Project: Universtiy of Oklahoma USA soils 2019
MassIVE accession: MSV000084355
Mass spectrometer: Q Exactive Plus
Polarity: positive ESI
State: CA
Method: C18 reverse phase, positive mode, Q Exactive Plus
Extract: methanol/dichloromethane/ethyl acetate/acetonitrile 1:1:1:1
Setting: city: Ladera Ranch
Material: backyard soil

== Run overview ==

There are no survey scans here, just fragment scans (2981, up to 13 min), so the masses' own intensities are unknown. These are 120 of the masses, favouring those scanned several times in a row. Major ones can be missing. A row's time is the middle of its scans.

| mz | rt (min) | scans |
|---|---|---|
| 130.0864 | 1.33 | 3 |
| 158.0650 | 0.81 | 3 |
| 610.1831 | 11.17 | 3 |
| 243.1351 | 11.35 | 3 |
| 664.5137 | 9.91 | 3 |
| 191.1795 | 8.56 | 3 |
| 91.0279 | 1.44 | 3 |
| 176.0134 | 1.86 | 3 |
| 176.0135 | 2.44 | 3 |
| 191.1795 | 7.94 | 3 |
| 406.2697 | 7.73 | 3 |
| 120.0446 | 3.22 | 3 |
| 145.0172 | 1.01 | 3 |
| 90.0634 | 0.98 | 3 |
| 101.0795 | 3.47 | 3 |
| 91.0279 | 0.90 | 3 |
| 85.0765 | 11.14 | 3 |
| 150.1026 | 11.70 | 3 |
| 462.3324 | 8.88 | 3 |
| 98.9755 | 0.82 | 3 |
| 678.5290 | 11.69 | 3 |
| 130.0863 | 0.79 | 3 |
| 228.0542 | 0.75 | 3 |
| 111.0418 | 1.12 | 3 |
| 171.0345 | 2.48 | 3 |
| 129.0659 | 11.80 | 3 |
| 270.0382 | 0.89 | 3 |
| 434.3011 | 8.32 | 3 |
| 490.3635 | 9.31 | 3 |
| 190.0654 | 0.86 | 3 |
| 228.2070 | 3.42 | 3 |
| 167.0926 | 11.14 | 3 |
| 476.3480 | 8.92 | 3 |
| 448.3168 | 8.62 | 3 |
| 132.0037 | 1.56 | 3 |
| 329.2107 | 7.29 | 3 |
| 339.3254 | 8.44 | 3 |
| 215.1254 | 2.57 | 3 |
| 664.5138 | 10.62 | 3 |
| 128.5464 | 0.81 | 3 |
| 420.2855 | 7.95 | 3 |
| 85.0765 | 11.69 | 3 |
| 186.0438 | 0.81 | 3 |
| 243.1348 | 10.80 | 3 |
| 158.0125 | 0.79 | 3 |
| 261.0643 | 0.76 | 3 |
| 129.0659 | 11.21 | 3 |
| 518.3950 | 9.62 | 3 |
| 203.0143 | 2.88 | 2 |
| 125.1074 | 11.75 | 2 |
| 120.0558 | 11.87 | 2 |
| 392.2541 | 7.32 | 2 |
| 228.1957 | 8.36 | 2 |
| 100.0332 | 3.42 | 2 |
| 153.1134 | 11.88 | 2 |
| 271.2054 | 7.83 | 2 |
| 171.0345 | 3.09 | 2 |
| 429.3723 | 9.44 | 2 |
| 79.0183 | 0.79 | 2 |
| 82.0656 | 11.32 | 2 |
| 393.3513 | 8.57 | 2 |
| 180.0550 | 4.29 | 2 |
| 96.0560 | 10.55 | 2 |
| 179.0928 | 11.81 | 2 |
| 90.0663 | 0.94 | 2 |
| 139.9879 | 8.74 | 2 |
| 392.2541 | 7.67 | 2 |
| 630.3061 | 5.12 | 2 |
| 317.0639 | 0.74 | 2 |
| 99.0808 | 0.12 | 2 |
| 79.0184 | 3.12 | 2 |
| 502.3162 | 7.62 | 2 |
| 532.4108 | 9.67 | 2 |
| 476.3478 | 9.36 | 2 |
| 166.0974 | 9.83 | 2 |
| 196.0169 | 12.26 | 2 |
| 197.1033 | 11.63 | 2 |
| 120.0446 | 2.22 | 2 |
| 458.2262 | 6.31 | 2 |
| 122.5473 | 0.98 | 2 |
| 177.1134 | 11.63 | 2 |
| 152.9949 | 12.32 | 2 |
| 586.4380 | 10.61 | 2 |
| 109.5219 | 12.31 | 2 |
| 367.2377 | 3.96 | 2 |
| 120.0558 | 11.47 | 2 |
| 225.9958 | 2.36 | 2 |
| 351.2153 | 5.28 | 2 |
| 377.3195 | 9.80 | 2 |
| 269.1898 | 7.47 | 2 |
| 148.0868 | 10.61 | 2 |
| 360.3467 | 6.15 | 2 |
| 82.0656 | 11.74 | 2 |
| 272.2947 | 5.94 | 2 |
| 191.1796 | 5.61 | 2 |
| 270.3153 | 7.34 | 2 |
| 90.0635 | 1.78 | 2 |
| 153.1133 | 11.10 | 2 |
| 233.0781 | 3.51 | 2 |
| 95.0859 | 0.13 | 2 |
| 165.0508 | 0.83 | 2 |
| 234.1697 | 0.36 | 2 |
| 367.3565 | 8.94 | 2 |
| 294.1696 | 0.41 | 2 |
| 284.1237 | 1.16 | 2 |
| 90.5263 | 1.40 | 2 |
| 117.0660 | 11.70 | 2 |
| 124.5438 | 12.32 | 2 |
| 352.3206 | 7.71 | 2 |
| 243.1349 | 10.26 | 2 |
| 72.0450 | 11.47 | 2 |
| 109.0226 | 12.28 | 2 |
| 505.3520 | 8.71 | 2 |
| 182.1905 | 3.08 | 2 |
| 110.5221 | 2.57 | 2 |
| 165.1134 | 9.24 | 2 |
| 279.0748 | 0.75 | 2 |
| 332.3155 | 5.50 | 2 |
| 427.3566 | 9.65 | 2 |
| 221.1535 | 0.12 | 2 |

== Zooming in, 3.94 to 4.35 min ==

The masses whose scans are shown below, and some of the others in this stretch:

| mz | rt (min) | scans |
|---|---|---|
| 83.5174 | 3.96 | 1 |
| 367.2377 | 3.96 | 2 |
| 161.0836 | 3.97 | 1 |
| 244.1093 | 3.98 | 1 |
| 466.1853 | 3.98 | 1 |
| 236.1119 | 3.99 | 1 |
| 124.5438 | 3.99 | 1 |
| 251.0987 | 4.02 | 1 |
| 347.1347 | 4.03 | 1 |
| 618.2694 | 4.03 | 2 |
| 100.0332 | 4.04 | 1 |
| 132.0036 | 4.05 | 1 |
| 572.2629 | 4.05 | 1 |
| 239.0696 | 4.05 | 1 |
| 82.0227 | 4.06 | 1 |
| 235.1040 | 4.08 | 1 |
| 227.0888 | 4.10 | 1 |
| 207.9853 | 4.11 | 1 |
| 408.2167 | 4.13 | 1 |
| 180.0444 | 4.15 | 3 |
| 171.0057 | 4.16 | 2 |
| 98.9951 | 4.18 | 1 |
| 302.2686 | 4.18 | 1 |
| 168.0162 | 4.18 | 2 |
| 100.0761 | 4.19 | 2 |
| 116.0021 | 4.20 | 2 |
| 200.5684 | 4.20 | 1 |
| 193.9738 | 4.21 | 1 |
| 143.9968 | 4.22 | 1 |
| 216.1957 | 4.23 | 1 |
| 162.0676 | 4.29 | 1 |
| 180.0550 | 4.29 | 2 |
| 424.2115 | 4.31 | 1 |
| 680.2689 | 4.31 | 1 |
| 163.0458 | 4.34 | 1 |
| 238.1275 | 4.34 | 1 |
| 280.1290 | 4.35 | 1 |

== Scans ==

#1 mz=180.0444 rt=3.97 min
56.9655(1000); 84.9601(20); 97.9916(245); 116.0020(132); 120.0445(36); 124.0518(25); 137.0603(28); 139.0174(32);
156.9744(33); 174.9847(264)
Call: Likely calcium adduct ion: CaC6H10N3O+. Estimated probability 0.59.

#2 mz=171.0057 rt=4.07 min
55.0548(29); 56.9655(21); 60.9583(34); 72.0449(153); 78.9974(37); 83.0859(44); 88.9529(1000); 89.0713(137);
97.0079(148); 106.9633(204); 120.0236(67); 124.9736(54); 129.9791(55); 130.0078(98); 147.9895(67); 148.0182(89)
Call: No confident match or formula.

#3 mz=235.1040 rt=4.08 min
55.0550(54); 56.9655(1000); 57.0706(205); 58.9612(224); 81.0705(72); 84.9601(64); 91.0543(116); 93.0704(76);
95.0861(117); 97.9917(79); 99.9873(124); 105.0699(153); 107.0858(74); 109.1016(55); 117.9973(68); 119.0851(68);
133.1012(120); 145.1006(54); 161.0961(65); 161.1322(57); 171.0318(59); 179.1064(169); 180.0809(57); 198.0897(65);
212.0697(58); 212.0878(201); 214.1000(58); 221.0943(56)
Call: By mass alone: 161.1322 C12H17+, 109.1016 C8H13+, 107.0858 C8H11+, 105.0699 C8H9+, 95.0861 C7H11+, 93.0704 C7H9+, 91.0543 C7H7+.

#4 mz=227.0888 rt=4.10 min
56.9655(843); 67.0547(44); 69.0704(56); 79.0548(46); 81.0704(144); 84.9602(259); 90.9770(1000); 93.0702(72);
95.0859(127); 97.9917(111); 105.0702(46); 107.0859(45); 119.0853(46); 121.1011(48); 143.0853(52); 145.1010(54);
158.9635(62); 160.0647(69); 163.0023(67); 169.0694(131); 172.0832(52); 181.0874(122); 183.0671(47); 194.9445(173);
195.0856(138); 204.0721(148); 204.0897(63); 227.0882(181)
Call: By mass alone: 143.0853 C11H11+, 95.0859 C7H11+, 81.0704 C6H9+, 69.0704 C5H9+.

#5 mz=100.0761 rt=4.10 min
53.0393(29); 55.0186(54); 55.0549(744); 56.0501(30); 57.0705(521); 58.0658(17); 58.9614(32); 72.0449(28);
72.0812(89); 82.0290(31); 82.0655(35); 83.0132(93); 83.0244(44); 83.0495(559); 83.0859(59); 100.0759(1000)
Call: The ion is C5H10NO+. Estimated probability 1.00.
Assigned peaks:
- 55.0186 C3H3O+
- 55.0549 C4H7+
- 56.0501 C3H6N+
- 57.0705 C4H9+
- 72.0812 C4H10N+
- 82.0655 C5H8N+
- 83.0495 C5H7O+
- 100.0759 precursor

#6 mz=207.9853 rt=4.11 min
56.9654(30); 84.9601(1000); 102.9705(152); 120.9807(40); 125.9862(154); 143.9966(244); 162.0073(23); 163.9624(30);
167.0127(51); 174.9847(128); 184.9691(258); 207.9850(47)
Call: Likely inorganic or metal-containing ion. Estimated probability 0.80.

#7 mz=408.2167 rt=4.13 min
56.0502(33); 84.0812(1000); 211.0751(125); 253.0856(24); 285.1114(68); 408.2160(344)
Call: Ion formula probably C25H30NO4+. Estimated probability 0.85.
Assigned peaks:
- 84.0812 C5H10N+
- 211.0751 C14H11O2+
- 285.1114 C17H17O4+
- 408.2160 precursor

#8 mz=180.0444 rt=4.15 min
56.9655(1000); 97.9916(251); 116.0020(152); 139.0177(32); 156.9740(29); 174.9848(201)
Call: Likely calcium adduct ion: CaC6H10N3O+. Estimated probability 0.59.

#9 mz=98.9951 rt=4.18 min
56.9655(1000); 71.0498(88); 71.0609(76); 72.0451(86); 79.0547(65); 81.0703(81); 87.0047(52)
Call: Likely inorganic or metal-containing ion. This scan alone may not settle the call. Estimated probability 0.78.

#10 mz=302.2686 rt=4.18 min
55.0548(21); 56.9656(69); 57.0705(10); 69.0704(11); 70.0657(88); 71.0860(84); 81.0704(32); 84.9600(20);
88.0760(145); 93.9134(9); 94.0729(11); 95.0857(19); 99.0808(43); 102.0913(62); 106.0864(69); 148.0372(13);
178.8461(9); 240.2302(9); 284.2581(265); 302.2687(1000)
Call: The ion is C17H36NO3+. Estimated probability 0.98.
Assigned peaks:
- 55.0548 C4H7+
- 71.0860 C5H11+
- 81.0704 C6H9+
- 95.0857 C7H11+
- 99.0808 C6H11O+
- 284.2581 C17H34NO2+
- 302.2687 precursor

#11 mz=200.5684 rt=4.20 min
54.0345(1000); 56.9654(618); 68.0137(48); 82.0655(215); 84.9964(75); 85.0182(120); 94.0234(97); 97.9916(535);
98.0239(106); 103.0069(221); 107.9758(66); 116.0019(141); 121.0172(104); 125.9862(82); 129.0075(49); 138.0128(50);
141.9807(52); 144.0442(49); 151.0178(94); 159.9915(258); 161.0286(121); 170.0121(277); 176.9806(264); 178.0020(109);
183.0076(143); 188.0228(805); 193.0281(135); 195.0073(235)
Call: No annotation.

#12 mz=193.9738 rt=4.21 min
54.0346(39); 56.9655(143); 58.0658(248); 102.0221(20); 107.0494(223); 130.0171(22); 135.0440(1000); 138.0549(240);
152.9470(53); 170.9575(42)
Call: No annotation.

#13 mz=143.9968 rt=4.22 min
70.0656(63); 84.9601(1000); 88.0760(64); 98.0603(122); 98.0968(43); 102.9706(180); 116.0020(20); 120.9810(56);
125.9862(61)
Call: Likely calcium adduct ion: CaC4H5N2Na+. This scan alone may not settle the call. Estimated probability 0.78.

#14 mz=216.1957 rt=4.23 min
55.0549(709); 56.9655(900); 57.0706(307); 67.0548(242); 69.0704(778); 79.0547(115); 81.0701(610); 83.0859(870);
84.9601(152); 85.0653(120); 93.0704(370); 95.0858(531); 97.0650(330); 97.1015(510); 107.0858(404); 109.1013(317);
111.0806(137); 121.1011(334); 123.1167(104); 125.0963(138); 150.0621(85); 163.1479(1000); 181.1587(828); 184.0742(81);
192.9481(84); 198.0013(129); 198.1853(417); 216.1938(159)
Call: The ion is C12H26NO2+. Estimated probability 1.00.
Structure candidates for C12H25NO2 [M+H]+, most likely first:
- 12-hydroxydodecanamide, NC(=O)CCCCCCCCCCCO: 0.15
- 3-hydroxydodecanamide, CCCCCCCCCC(O)CC(N)=O: 0.07
- something else: 0.78
Assigned peaks:
- 55.0549 C4H7+
- 57.0706 C4H9+
- 67.0548 C5H7+
- 69.0704 C5H9+
- 79.0547 C6H7+
- 81.0701 C6H9+
- 83.0859 C6H11+
- 85.0653 C5H9O+
- 93.0704 C7H9+
- 95.0858 C7H11+
- 97.0650 C6H9O+
- 97.1015 C7H13+
- 107.0858 C8H11+
- 109.1013 C8H13+
- 111.0806 C7H11O+
- 121.1011 C9H13+
- 123.1167 C9H15+
- 163.1479 C12H19+
- 181.1587 C12H21O+
- 198.1853 C12H24NO+
- 216.1938 precursor

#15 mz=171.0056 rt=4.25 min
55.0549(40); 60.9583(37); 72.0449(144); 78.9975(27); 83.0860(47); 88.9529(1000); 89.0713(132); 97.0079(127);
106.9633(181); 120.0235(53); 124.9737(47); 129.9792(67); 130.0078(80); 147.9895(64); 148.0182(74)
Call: Unassigned.

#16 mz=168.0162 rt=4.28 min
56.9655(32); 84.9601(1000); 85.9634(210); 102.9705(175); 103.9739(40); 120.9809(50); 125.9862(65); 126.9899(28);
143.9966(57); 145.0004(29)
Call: Likely inorganic or metal-containing ion. Estimated probability 0.80.

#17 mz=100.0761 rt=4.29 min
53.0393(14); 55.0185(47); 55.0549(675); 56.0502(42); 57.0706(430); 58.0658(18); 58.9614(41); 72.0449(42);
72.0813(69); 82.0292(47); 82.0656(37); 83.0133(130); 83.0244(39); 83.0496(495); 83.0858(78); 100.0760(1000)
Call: The ion is C5H10NO+. Estimated probability 1.00.
Assigned peaks:
- 55.0185 C3H3O+
- 55.0549 C4H7+
- 56.0502 C3H6N+
- 57.0706 C4H9+
- 72.0449 C3H6NO+
- 72.0813 C4H10N+
- 82.0656 C5H8N+
- 83.0496 C5H7O+
- 100.0760 precursor

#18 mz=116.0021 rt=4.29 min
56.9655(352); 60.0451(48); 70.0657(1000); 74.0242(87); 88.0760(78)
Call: Unassigned.

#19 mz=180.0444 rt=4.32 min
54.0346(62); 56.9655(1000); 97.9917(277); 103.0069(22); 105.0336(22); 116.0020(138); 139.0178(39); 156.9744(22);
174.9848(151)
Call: Likely calcium adduct ion: CaC6H10N3O+. Estimated probability 0.59.

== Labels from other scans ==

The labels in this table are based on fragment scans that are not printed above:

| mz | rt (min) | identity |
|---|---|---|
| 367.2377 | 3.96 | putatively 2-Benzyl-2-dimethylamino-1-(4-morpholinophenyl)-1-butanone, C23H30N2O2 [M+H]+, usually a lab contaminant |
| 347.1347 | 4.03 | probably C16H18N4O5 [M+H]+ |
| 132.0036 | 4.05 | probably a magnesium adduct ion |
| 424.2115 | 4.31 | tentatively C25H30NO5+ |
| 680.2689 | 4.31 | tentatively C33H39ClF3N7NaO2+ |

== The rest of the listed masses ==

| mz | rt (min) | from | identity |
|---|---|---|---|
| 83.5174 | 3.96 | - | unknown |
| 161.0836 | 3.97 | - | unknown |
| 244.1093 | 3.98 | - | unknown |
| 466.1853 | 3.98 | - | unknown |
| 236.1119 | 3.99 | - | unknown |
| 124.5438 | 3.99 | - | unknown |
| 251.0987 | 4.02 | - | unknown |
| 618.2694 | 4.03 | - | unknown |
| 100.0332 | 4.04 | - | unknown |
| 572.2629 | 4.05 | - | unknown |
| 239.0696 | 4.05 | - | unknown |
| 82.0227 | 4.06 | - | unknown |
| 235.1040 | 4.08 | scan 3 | unknown |
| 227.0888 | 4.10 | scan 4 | unknown |
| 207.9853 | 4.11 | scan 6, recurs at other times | probably an inorganic or metal-containing ion (perhaps background, or a peak's tail) |
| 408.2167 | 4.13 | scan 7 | tentatively C25H30NO4+ |
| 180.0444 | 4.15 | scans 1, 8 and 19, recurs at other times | probably a calcium adduct ion (perhaps background, or a peak's tail) |
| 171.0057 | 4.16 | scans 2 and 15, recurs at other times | unknown (perhaps background, or a peak's tail) |
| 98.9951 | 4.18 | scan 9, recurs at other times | probably an inorganic or metal-containing ion (perhaps background, or a peak's tail) |
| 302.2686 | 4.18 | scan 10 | C17H36NO3+ |
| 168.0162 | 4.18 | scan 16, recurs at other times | probably an inorganic or metal-containing ion (perhaps background, or a peak's tail) |
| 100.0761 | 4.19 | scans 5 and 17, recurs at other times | C5H10NO+ (perhaps background, or a peak's tail) |
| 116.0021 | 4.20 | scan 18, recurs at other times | unknown (perhaps background, or a peak's tail) |
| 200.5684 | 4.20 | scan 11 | unknown |
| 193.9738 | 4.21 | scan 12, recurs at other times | unknown (perhaps background, or a peak's tail) |
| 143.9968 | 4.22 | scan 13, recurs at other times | probably a calcium adduct ion (perhaps background, or a peak's tail) |
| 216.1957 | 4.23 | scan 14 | C12H26NO2+ |
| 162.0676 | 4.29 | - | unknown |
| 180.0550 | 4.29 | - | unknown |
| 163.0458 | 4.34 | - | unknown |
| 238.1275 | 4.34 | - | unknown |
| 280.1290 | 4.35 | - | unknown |